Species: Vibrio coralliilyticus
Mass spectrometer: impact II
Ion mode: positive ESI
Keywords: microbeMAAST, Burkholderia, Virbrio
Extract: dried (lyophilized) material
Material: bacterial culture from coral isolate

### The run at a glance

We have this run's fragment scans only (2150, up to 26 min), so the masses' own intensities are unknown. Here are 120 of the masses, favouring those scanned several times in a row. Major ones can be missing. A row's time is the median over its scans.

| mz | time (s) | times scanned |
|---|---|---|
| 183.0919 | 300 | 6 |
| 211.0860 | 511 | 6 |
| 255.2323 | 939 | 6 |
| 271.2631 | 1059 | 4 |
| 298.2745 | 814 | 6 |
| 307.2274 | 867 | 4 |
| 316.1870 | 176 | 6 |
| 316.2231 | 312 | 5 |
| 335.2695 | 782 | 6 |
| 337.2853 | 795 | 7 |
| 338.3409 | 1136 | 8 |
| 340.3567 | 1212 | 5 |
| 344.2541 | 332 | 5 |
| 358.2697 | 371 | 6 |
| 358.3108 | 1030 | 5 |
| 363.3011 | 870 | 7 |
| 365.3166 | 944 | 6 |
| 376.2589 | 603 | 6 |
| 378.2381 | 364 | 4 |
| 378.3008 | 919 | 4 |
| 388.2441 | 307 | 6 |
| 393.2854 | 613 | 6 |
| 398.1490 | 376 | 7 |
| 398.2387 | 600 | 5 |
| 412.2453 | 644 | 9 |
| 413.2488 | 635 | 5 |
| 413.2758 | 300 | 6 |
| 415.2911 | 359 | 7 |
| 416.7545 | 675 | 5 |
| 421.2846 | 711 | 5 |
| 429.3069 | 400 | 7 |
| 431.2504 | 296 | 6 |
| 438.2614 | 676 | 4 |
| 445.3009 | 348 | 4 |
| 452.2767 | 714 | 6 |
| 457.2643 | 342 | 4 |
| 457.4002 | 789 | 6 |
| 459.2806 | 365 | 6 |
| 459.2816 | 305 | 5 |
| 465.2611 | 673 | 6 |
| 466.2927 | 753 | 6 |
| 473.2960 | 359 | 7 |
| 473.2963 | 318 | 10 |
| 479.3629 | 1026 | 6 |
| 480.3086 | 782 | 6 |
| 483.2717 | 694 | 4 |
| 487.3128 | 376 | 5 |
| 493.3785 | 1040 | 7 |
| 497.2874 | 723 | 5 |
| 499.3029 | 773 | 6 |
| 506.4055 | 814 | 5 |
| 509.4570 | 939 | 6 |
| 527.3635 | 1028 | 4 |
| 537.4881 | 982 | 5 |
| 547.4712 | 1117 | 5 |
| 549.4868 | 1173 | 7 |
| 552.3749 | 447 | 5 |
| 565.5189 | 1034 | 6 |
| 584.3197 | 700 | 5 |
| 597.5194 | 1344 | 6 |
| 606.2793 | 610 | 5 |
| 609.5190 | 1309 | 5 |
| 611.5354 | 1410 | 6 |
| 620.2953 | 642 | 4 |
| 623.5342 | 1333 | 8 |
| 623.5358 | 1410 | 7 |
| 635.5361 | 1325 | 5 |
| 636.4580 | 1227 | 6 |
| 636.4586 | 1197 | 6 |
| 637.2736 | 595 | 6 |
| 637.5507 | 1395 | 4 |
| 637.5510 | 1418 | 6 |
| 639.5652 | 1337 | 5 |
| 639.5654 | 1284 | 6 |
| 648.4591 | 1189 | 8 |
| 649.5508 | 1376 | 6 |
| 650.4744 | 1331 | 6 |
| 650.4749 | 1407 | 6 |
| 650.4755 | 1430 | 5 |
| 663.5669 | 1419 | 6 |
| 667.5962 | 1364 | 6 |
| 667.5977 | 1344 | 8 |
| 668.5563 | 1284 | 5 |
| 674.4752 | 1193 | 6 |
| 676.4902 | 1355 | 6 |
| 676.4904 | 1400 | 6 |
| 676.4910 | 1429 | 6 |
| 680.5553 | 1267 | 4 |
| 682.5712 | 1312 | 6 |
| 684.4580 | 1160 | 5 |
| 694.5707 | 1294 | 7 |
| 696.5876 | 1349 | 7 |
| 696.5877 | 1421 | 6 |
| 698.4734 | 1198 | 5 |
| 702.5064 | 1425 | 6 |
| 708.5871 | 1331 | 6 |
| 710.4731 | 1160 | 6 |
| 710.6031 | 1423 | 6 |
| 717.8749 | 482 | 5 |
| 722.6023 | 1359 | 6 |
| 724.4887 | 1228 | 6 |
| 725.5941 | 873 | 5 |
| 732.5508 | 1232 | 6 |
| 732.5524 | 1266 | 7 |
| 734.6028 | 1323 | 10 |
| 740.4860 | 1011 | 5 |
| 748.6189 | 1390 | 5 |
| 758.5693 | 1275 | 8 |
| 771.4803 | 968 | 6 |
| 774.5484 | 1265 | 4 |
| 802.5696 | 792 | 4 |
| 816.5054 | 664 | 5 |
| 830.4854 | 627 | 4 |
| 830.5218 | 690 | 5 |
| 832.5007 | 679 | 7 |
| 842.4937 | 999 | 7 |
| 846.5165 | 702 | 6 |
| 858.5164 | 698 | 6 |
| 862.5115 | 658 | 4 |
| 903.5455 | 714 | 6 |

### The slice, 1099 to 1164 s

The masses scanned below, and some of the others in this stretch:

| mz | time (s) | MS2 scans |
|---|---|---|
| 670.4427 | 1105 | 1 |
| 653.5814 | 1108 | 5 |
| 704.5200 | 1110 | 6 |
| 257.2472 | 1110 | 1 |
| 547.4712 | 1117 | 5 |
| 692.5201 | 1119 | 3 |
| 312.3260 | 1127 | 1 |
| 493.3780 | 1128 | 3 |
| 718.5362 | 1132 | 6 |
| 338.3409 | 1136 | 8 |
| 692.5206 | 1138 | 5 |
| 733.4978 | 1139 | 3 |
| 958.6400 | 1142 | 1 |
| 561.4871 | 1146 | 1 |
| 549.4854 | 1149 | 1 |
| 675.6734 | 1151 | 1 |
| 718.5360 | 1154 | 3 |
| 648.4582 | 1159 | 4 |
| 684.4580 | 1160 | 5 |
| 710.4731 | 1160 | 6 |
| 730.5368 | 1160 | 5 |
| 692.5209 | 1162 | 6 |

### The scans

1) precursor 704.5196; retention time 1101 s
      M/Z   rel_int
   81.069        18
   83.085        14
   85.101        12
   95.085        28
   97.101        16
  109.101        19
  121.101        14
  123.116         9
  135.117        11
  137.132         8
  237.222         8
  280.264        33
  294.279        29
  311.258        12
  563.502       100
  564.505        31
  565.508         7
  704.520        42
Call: Lipid: PE 33:1 (C38H74NO8P, [M+H]+).
Peaks: 704.520 precursor | 563.502 C36H67O4+ | 311.258 C19H35O3+ | 294.279 C19H36NO+ | 280.264 C18H34NO+ | 237.222 C16H29O+ | 137.132 C10H17+ | 135.117 C10H15+ | 123.116 C9H15+ | 121.101 C9H13+ | 109.101 C8H13+ | 97.101 C7H13+ | 95.085 C7H11+ | 85.101 C6H13+ | 83.085 C6H11+ | 81.069 C6H9+

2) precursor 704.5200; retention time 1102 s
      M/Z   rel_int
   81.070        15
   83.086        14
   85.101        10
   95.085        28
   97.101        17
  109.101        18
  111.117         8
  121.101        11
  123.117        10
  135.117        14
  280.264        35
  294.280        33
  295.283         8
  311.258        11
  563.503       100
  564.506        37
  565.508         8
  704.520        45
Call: PE 33:1, C38H74NO8P, [M+H]+; phosphatidylethanolamine by its class-specific fragments.
Peaks: 704.520 precursor | 563.503 C36H67O4+ | 311.258 C19H35O3+ | 294.280 C19H36NO+ | 280.264 C18H34NO+ | 135.117 C10H15+ | 123.117 C9H15+ | 121.101 C9H13+ | 111.117 C8H15+ | 109.101 C8H13+ | 97.101 C7H13+ | 95.085 C7H11+ | 85.101 C6H13+ | 83.086 C6H11+ | 81.070 C6H9+

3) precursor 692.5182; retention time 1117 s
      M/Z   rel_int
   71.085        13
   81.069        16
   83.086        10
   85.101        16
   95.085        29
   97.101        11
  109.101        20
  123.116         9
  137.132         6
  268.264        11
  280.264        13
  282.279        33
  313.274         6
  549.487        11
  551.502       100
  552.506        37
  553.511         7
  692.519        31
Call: PE 32:0, C37H74NO8P, [M+H]+; phosphatidylethanolamine by its class-specific fragments. Only the total of carbons and double bonds is known.
Peaks: 692.519 precursor | 551.502 C35H67O4+ | 549.487 C35H65O4+ | 313.274 C19H37O3+ | 282.279 C18H36NO+ | 280.264 C18H34NO+ | 268.264 C17H34NO+ | 137.132 C10H17+ | 123.116 C9H15+ | 109.101 C8H13+ | 97.101 C7H13+ | 95.085 C7H11+ | 85.101 C6H13+ | 83.086 C6H11+ | 81.069 C6H9+ | 71.085 C5H11+

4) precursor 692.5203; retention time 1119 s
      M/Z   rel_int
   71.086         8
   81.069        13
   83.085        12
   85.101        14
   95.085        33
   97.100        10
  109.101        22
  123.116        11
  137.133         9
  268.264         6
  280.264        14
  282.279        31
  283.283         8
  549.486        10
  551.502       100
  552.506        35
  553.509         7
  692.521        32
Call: Level 3: PE 32:0 | C37H74NO8P | [M+H]+.
Peaks: 692.521 precursor | 551.502 C35H67O4+ | 549.486 C35H65O4+ | 282.279 C18H36NO+ | 280.264 C18H34NO+ | 268.264 C17H34NO+ | 137.133 C10H17+ | 123.116 C9H15+ | 109.101 C8H13+ | 97.100 C7H13+ | 95.085 C7H11+ | 85.101 C6H13+ | 83.085 C6H11+ | 81.069 C6H9+ | 71.086 C5H11+

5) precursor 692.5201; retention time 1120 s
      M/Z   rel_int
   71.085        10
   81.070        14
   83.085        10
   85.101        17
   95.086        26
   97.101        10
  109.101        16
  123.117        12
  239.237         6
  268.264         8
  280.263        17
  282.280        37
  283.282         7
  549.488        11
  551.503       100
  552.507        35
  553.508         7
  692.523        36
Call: [M+H]+ of PE 32:0, C37H74NO8P (rule-based lipid annotation).
Peaks: 692.523 precursor | 551.503 C35H67O4+ | 549.488 C35H65O4+ | 282.280 C18H36NO+ | 280.263 C18H34NO+ | 268.264 C17H34NO+ | 239.237 C16H31O+ | 123.117 C9H15+ | 109.101 C8H13+ | 97.101 C7H13+ | 95.086 C7H11+ | 85.101 C6H13+ | 83.085 C6H11+ | 81.070 C6H9+ | 71.085 C5H11+

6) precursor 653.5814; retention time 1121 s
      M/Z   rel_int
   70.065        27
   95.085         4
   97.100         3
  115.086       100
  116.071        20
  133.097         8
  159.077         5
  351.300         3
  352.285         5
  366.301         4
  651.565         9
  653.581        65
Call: C39H77N2O5+; most likely C39H76N2O5 as [M+H]+. No structure assigned. Class: Carboxylic acids and derivatives.
Peaks: 653.581 precursor | 366.301 C22H40NO3+ | 352.285 C21H38NO3+ | 159.077 C6H11N2O3+ | 133.097 C5H13N2O2+ | 116.071 C5H10NO2+ | 115.086 C5H11N2O+ | 70.065 C4H8N+
Ranked candidates for C39H76N2O5 [M+H]+: CCCCCCCCCCCCCCCCC(=O)OC(CCCCCCCCCCCCCC)CC(=O)NC(CCCN)C(=O)O, p=15% | CC(C)CCCCCCCCCCCCCC(=O)OC(CCCCCCCCCCCC(C)C)CC(=O)NC(CCCN)C(=O)O (in silico), p=6% | CCCCCCCCCCCCCCCCC(=O)OC(CCCCCCCC)CCCCCCCC(=O)NC(CCCN)C(=O)O, p=3% | other, p=76%

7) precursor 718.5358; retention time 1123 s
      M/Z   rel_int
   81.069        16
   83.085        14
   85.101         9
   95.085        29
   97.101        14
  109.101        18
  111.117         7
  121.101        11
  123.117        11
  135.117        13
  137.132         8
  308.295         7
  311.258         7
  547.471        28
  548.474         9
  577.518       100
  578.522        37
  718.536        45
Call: Fragments are those of a phosphatidylethanolamine. Mass fits PE 34:1, C39H76NO8P, as [M+H]+.
Peaks: 718.536 precursor | 577.518 C37H69O4+ | 547.471 C35H63O4+ | 311.258 C19H35O3+ | 308.295 C20H38NO+ | 137.132 C10H17+ | 135.117 C10H15+ | 123.117 C9H15+ | 121.101 C9H13+ | 111.117 C8H15+ | 109.101 C8H13+ | 97.101 C7H13+ | 95.085 C7H11+ | 85.101 C6H13+ | 83.085 C6H11+ | 81.069 C6H9+

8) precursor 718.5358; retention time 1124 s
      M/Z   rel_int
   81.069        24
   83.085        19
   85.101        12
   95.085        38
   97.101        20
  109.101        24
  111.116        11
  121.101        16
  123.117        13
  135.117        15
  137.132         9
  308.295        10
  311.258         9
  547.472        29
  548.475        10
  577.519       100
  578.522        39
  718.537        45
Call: Fragments are those of a phosphatidylethanolamine. Mass fits PE 34:1, C39H76NO8P, as [M+H]+.
Peaks: 718.537 precursor | 577.519 C37H69O4+ | 547.472 C35H63O4+ | 311.258 C19H35O3+ | 308.295 C20H38NO+ | 137.132 C10H17+ | 135.117 C10H15+ | 123.117 C9H15+ | 121.101 C9H13+ | 111.116 C8H15+ | 109.101 C8H13+ | 97.101 C7H13+ | 95.085 C7H11+ | 85.101 C6H13+ | 83.085 C6H11+ | 81.069 C6H9+

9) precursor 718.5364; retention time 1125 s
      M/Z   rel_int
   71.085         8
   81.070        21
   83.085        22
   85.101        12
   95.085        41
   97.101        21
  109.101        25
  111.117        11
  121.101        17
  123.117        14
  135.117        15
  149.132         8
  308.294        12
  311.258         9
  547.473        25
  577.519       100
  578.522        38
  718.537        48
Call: Level 3: PE 34:1 | C39H76NO8P | [M+H]+.
Peaks: 718.537 precursor | 577.519 C37H69O4+ | 547.473 C35H63O4+ | 311.258 C19H35O3+ | 308.294 C20H38NO+ | 149.132 C11H17+ | 135.117 C10H15+ | 123.117 C9H15+ | 121.101 C9H13+ | 111.117 C8H15+ | 109.101 C8H13+ | 97.101 C7H13+ | 95.085 C7H11+ | 85.101 C6H13+ | 83.085 C6H11+ | 81.070 C6H9+ | 71.085 C5H11+

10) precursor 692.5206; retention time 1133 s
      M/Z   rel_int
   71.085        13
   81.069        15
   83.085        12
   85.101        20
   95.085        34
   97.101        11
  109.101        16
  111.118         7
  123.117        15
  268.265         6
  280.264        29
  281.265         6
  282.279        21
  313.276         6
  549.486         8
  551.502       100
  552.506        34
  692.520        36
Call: Level 3: PE 32:0 | C37H74NO8P | [M+H]+.
Peaks: 692.520 precursor | 551.502 C35H67O4+ | 549.486 C35H65O4+ | 282.279 C18H36NO+ | 280.264 C18H34NO+ | 268.265 C17H34NO+ | 123.117 C9H15+ | 111.118 C8H15+ | 109.101 C8H13+ | 97.101 C7H13+ | 95.085 C7H11+ | 85.101 C6H13+ | 83.085 C6H11+ | 81.069 C6H9+ | 71.085 C5H11+

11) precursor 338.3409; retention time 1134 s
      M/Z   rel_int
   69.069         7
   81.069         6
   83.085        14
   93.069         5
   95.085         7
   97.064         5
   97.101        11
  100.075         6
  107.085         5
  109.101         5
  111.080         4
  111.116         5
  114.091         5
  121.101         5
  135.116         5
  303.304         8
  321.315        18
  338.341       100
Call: C22H44NO+; most likely C22H43NO as [M+H]+. No structure assigned. Class: Fatty Acyls.
Peaks: 338.341 precursor | 321.315 C22H41O+ loss of NH3 | 303.304 C22H39+ loss of H2O + NH3 | 135.116 C10H15+ | 121.101 C9H13+ | 114.091 C6H12NO+ | 111.116 C8H15+ | 111.080 C7H11O+ | 109.101 C8H13+ | 107.085 C8H11+ | 100.075 C5H10NO+ | 97.101 C7H13+ | 97.064 C6H9O+ | 95.085 C7H11+ | 93.069 C7H9+ | 83.085 C6H11+ | 81.069 C6H9+ | 69.069 C5H9+

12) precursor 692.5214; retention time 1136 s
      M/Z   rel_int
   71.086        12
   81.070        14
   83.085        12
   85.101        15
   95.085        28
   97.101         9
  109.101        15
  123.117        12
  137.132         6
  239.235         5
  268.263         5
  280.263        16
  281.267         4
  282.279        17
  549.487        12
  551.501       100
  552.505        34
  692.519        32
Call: Lipid: PE 32:0 (C37H74NO8P, [M+H]+). Only the total of carbons and double bonds is known.
Peaks: 692.519 precursor | 551.501 C35H67O4+ | 549.487 C35H65O4+ | 282.279 C18H36NO+ | 280.263 C18H34NO+ | 268.263 C17H34NO+ | 239.235 C16H31O+ | 137.132 C10H17+ | 123.117 C9H15+ | 109.101 C8H13+ | 97.101 C7H13+ | 95.085 C7H11+ | 85.101 C6H13+ | 83.085 C6H11+ | 81.070 C6H9+ | 71.086 C5H11+

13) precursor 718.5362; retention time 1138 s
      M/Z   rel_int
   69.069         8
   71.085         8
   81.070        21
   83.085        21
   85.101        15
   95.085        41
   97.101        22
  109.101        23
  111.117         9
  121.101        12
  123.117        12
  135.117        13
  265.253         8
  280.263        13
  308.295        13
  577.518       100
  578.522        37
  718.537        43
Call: Lipid: PE 34:1 (C39H76NO8P, [M+H]+). Only the total of carbons and double bonds is known.
Peaks: 718.537 precursor | 577.518 C37H69O4+ | 308.295 C20H38NO+ | 280.263 C18H34NO+ | 265.253 C18H33O+ | 135.117 C10H15+ | 123.117 C9H15+ | 121.101 C9H13+ | 111.117 C8H15+ | 109.101 C8H13+ | 97.101 C7H13+ | 95.085 C7H11+ | 85.101 C6H13+ | 83.085 C6H11+ | 81.070 C6H9+ | 71.085 C5H11+ | 69.069 C5H9+

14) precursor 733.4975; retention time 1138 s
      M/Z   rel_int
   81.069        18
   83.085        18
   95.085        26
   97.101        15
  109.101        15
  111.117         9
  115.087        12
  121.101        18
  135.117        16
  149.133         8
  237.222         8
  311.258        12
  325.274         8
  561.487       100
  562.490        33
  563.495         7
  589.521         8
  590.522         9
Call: C39H74O10P+; most likely C39H73O10P as [M+H]+. No structure assigned. Class: Glycerophospholipids.
Peaks: 589.521 C38H69O4+ | 561.487 C36H65O4+ | 325.274 C20H37O3+ | 311.258 C19H35O3+ | 237.222 C16H29O+ | 149.133 C11H17+ | 135.117 C10H15+ | 121.101 C9H13+ | 111.117 C8H15+ | 109.101 C8H13+ | 97.101 C7H13+ | 95.085 C7H11+ | 83.085 C6H11+ | 81.069 C6H9+

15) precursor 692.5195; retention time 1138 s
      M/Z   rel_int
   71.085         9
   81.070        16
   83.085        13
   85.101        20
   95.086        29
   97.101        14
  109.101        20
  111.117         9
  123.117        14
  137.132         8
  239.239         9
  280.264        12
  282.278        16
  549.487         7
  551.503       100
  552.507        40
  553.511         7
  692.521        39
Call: Lipid: PE 32:0 (C37H74NO8P, [M+H]+). Sum composition; the individual chains are not resolved.
Peaks: 692.521 precursor | 551.503 C35H67O4+ | 549.487 C35H65O4+ | 282.278 C18H36NO+ | 280.264 C18H34NO+ | 137.132 C10H17+ | 123.117 C9H15+ | 111.117 C8H15+ | 109.101 C8H13+ | 97.101 C7H13+ | 95.086 C7H11+ | 85.101 C6H13+ | 83.085 C6H11+ | 81.070 C6H9+ | 71.085 C5H11+

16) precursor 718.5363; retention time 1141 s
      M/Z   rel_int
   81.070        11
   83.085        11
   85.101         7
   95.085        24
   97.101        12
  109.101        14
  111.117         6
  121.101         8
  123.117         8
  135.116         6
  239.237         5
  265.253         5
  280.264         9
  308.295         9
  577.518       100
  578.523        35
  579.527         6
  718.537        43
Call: phosphatidylethanolamine; PE 34:1; C39H76NO8P; [M+H]+. Sum composition; the individual chains are not resolved.
Peaks: 718.537 precursor | 577.518 C37H69O4+ | 308.295 C20H38NO+ | 280.264 C18H34NO+ | 265.253 C18H33O+ | 239.237 C16H31O+ | 135.116 C10H15+ | 123.117 C9H15+ | 121.101 C9H13+ | 111.117 C8H15+ | 109.101 C8H13+ | 97.101 C7H13+ | 95.085 C7H11+ | 85.101 C6H13+ | 83.085 C6H11+ | 81.070 C6H9+

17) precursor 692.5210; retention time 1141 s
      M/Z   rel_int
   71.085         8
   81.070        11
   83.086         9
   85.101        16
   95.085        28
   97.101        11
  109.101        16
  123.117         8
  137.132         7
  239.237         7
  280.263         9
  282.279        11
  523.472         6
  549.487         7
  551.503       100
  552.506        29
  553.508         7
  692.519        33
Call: Fragments are those of a phosphatidylethanolamine. Mass fits PE 32:0, C37H74NO8P, as [M+H]+.
Peaks: 692.519 precursor | 551.503 C35H67O4+ | 549.487 C35H65O4+ | 523.472 C33H63O4+ | 282.279 C18H36NO+ | 280.263 C18H34NO+ | 239.237 C16H31O+ | 137.132 C10H17+ | 123.117 C9H15+ | 109.101 C8H13+ | 97.101 C7H13+ | 95.085 C7H11+ | 85.101 C6H13+ | 83.086 C6H11+ | 81.070 C6H9+ | 71.085 C5H11+

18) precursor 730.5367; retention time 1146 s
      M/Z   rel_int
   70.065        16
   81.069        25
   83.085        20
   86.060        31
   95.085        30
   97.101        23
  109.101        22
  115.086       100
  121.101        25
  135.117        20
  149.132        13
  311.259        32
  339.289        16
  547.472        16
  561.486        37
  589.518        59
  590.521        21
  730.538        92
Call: Level 3: PE 35:2 | C40H76NO8P | [M+H]+.
Peaks: 730.538 precursor | 589.518 C38H69O4+ | 561.486 C36H65O4+ | 547.472 C35H63O4+ | 339.289 C21H39O3+ | 311.259 C19H35O3+ | 149.132 C11H17+ | 135.117 C10H15+ | 121.101 C9H13+ | 109.101 C8H13+ | 97.101 C7H13+ | 95.085 C7H11+ | 86.060 C4H8NO+ | 83.085 C6H11+ | 81.069 C6H9+ | 70.065 C4H8N+

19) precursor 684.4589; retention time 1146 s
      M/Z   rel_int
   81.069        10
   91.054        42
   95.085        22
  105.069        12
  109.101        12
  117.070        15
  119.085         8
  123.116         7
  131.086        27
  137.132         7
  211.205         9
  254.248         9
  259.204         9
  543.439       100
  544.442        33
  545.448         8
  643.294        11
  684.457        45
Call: phosphatidylethanolamine; PE 32:4; C37H66NO8P; [M+H]+.
Peaks: 684.457 precursor | 543.439 C35H59O4+ | 259.204 C18H27O+ | 254.248 C16H32NO+ | 211.205 C14H27O+ | 137.132 C10H17+ | 131.086 C10H11+ | 123.116 C9H15+ | 119.085 C9H11+ | 117.070 C9H9+ | 109.101 C8H13+ | 105.069 C8H9+ | 95.085 C7H11+ | 91.054 C7H7+ | 81.069 C6H9+

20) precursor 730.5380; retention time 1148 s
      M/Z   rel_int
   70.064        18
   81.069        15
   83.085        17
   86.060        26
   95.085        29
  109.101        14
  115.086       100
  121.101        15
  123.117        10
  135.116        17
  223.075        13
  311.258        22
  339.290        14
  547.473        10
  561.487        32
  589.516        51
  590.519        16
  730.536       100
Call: [M+H]+ of PE 35:2, C40H76NO8P (rule-based lipid annotation).
Peaks: 730.536 precursor | 589.516 C38H69O4+ | 561.487 C36H65O4+ | 547.473 C35H63O4+ | 339.290 C21H39O3+ | 311.258 C19H35O3+ | 223.075 C15H11O2+ | 135.116 C10H15+ | 123.117 C9H15+ | 121.101 C9H13+ | 109.101 C8H13+ | 95.085 C7H11+ | 86.060 C4H8NO+ | 83.085 C6H11+ | 81.069 C6H9+ | 70.064 C4H8N+

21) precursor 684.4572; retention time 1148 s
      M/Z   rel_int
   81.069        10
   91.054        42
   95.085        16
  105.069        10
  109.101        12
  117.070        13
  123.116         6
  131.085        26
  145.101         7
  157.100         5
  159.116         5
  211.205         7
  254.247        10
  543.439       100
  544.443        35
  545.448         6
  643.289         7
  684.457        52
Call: Level 3: PE 32:4 | C37H66NO8P | [M+H]+.
Peaks: 684.457 precursor | 543.439 C35H59O4+ | 254.247 C16H32NO+ | 211.205 C14H27O+ | 159.116 C12H15+ | 157.100 C12H13+ | 145.101 C11H13+ | 131.085 C10H11+ | 123.116 C9H15+ | 117.070 C9H9+ | 109.101 C8H13+ | 105.069 C8H9+ | 95.085 C7H11+ | 91.054 C7H7+ | 81.069 C6H9+

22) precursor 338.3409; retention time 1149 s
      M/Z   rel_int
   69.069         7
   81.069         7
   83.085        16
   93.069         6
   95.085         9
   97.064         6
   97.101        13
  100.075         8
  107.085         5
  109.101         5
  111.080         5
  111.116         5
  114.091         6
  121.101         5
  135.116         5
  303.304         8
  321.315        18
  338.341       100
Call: Ion formula C22H44NO+; adduct and structure open. Class: Fatty Acyls.
Peaks: 338.341 precursor | 321.315 C22H41O+ loss of NH3 | 303.304 C22H39+ loss of H2O + NH3 | 135.116 C10H15+ | 121.101 C9H13+ | 114.091 C6H12NO+ | 111.116 C8H15+ | 111.080 C7H11O+ | 109.101 C8H13+ | 107.085 C8H11+ | 100.075 C5H10NO+ | 97.101 C7H13+ | 97.064 C6H9O+ | 95.085 C7H11+ | 93.069 C7H9+ | 83.085 C6H11+ | 81.069 C6H9+ | 69.069 C5H9+

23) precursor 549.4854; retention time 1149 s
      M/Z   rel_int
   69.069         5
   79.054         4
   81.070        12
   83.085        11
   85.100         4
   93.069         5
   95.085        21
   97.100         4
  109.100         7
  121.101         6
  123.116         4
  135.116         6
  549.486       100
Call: C35H65O4+; most likely C35H66O5 as [M+H-H2O]+. No structure assigned. Class: Glycerolipids.
Peaks: 549.486 precursor | 135.116 C10H15+ | 123.116 C9H15+ | 121.101 C9H13+ | 109.100 C8H13+ | 97.100 C7H13+ | 95.085 C7H11+ | 93.069 C7H9+ | 85.100 C6H13+ | 83.085 C6H11+ | 81.070 C6H9+ | 79.054 C6H7+ | 69.069 C5H9+

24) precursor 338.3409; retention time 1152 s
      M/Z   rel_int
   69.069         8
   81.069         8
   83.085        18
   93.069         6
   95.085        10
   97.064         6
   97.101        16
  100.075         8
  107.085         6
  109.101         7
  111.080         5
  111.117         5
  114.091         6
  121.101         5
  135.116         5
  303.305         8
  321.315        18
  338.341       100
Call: Ion formula C22H44NO+; adduct and structure open. Class: Fatty Acyls.
Peaks: 338.341 precursor | 321.315 C22H41O+ loss of NH3 | 303.305 C22H39+ loss of H2O + NH3 | 135.116 C10H15+ | 121.101 C9H13+ | 114.091 C6H12NO+ | 111.117 C8H15+ | 111.080 C7H11O+ | 109.101 C8H13+ | 107.085 C8H11+ | 100.075 C5H10NO+ | 97.101 C7H13+ | 97.064 C6H9O+ | 95.085 C7H11+ | 93.069 C7H9+ | 83.085 C6H11+ | 81.069 C6H9+ | 69.069 C5H9+

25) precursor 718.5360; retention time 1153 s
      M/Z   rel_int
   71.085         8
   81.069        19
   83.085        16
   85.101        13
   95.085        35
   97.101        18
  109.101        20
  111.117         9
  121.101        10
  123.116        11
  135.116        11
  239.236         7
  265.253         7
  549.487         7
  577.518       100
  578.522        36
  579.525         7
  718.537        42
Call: Level 3: PE 34:1 | C39H76NO8P | [M+H]+. Only the total of carbons and double bonds is known.
Peaks: 718.537 precursor | 577.518 C37H69O4+ | 549.487 C35H65O4+ | 265.253 C18H33O+ | 239.236 C16H31O+ | 135.116 C10H15+ | 123.116 C9H15+ | 121.101 C9H13+ | 111.117 C8H15+ | 109.101 C8H13+ | 97.101 C7H13+ | 95.085 C7H11+ | 85.101 C6H13+ | 83.085 C6H11+ | 81.069 C6H9+ | 71.085 C5H11+

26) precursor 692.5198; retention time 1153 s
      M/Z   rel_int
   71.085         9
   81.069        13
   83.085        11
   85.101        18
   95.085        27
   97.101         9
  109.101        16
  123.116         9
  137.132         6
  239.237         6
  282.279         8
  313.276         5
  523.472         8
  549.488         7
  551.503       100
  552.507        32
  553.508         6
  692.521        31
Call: phosphatidylethanolamine; PE 32:0; C37H74NO8P; [M+H]+.
Peaks: 692.521 precursor | 551.503 C35H67O4+ | 549.488 C35H65O4+ | 523.472 C33H63O4+ | 282.279 C18H36NO+ | 239.237 C16H31O+ | 137.132 C10H17+ | 123.116 C9H15+ | 109.101 C8H13+ | 97.101 C7H13+ | 95.085 C7H11+ | 85.101 C6H13+ | 83.085 C6H11+ | 81.069 C6H9+ | 71.085 C5H11+

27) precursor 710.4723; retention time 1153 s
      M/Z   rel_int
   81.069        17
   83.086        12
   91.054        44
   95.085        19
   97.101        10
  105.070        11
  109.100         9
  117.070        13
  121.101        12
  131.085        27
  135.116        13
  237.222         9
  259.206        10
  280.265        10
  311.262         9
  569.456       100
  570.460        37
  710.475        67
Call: [M+H]+ of PE 34:5, C39H68NO8P (rule-based lipid annotation).
Peaks: 710.475 precursor | 569.456 C37H61O4+ | 280.265 C18H34NO+ | 259.206 C18H27O+ | 237.222 C16H29O+ | 135.116 C10H15+ | 131.085 C10H11+ | 121.101 C9H13+ | 117.070 C9H9+ | 109.100 C8H13+ | 105.070 C8H9+ | 97.101 C7H13+ | 95.085 C7H11+ | 91.054 C7H7+ | 83.086 C6H11+ | 81.069 C6H9+

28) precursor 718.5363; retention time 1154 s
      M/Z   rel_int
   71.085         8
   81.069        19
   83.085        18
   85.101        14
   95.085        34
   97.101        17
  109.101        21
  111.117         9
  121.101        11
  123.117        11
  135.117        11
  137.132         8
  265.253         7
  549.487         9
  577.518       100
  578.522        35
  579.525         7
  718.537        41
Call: [M+H]+ of PE 34:1, C39H76NO8P (rule-based lipid annotation). Sum composition; the individual chains are not resolved.
Peaks: 718.537 precursor | 577.518 C37H69O4+ | 549.487 C35H65O4+ | 265.253 C18H33O+ | 137.132 C10H17+ | 135.117 C10H15+ | 123.117 C9H15+ | 121.101 C9H13+ | 111.117 C8H15+ | 109.101 C8H13+ | 97.101 C7H13+ | 95.085 C7H11+ | 85.101 C6H13+ | 83.085 C6H11+ | 81.069 C6H9+ | 71.085 C5H11+

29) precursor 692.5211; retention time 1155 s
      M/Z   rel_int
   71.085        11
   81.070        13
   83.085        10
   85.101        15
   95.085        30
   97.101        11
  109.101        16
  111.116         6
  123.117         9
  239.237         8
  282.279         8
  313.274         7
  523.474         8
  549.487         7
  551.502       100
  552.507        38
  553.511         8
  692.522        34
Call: Fragments are those of a phosphatidylethanolamine. Mass fits PE 32:0, C37H74NO8P, as [M+H]+.
Peaks: 692.522 precursor | 551.502 C35H67O4+ | 549.487 C35H65O4+ | 523.474 C33H63O4+ | 313.274 C19H37O3+ | 282.279 C18H36NO+ | 239.237 C16H31O+ | 123.117 C9H15+ | 111.116 C8H15+ | 109.101 C8H13+ | 97.101 C7H13+ | 95.085 C7H11+ | 85.101 C6H13+ | 83.085 C6H11+ | 81.070 C6H9+ | 71.085 C5H11+

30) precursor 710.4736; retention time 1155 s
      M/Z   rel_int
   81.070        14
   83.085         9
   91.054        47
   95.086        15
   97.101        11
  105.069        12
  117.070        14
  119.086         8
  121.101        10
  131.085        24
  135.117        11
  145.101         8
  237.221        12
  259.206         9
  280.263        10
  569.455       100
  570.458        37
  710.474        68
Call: PE 34:5, C39H68NO8P, [M+H]+; phosphatidylethanolamine by its class-specific fragments. Sum composition; the individual chains are not resolved.
Peaks: 710.474 precursor | 569.455 C37H61O4+ | 280.263 C18H34NO+ | 259.206 C18H27O+ | 237.221 C16H29O+ | 145.101 C11H13+ | 135.117 C10H15+ | 131.085 C10H11+ | 121.101 C9H13+ | 119.086 C9H11+ | 117.070 C9H9+ | 105.069 C8H9+ | 97.101 C7H13+ | 95.086 C7H11+ | 91.054 C7H7+ | 83.085 C6H11+ | 81.070 C6H9+

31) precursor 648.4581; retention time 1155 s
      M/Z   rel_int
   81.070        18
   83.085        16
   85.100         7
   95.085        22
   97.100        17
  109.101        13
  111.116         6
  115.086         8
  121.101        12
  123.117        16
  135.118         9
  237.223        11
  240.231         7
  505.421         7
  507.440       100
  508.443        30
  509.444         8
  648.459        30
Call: Fragments are those of a phosphatidylethanolamine. Mass fits PE 29:1, C34H66NO8P, as [M+H]+.
Peaks: 648.459 precursor | 507.440 C32H59O4+ | 240.231 C15H30NO+ | 237.223 C16H29O+ | 135.118 C10H15+ | 123.117 C9H15+ | 121.101 C9H13+ | 111.116 C8H15+ | 109.101 C8H13+ | 97.100 C7H13+ | 95.085 C7H11+ | 85.100 C6H13+ | 83.085 C6H11+ | 81.070 C6H9+

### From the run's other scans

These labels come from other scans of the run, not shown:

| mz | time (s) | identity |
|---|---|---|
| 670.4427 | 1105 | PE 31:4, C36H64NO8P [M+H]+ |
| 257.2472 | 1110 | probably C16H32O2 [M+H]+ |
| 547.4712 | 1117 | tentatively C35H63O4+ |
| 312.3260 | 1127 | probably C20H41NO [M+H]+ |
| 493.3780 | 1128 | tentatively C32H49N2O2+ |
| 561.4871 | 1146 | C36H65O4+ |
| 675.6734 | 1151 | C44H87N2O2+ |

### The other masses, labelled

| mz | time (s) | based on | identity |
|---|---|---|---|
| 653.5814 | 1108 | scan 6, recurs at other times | probably C39H76N2O5 [M+H]+ (perhaps background, or a peak's tail) |
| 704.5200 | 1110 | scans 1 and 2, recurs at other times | PE 33:1, C38H74NO8P [M+H]+ (perhaps background, or a peak's tail) |
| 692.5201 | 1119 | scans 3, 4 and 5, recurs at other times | PE 32:0, C37H74NO8P [M+H]+ (perhaps background, or a peak's tail) |
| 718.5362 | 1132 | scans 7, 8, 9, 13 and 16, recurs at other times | PE 34:1, C39H76NO8P [M+H]+ (perhaps background, or a peak's tail) |
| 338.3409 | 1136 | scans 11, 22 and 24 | probably C22H43NO [M+H]+ |
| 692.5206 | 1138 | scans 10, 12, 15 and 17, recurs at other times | PE 32:0, C37H74NO8P [M+H]+ (perhaps background, or a peak's tail) |
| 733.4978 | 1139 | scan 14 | probably C39H73O10P [M+H]+ |
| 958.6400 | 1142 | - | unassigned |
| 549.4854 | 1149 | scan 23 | probably C35H66O5 [M+H-H2O]+ |
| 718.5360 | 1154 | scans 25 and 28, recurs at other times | PE 34:1, C39H76NO8P [M+H]+ (perhaps background, or a peak's tail) |
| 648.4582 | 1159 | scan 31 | PE 29:1, C34H66NO8P [M+H]+ |
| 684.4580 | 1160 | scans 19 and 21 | PE 32:4, C37H66NO8P [M+H]+ |
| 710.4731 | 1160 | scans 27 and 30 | PE 34:5, C39H68NO8P [M+H]+ |
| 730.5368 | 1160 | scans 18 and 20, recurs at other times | PE 35:2, C40H76NO8P [M+H]+ (perhaps background, or a peak's tail) |
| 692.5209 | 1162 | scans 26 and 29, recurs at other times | PE 32:0, C37H74NO8P [M+H]+ (perhaps background, or a peak's tail) |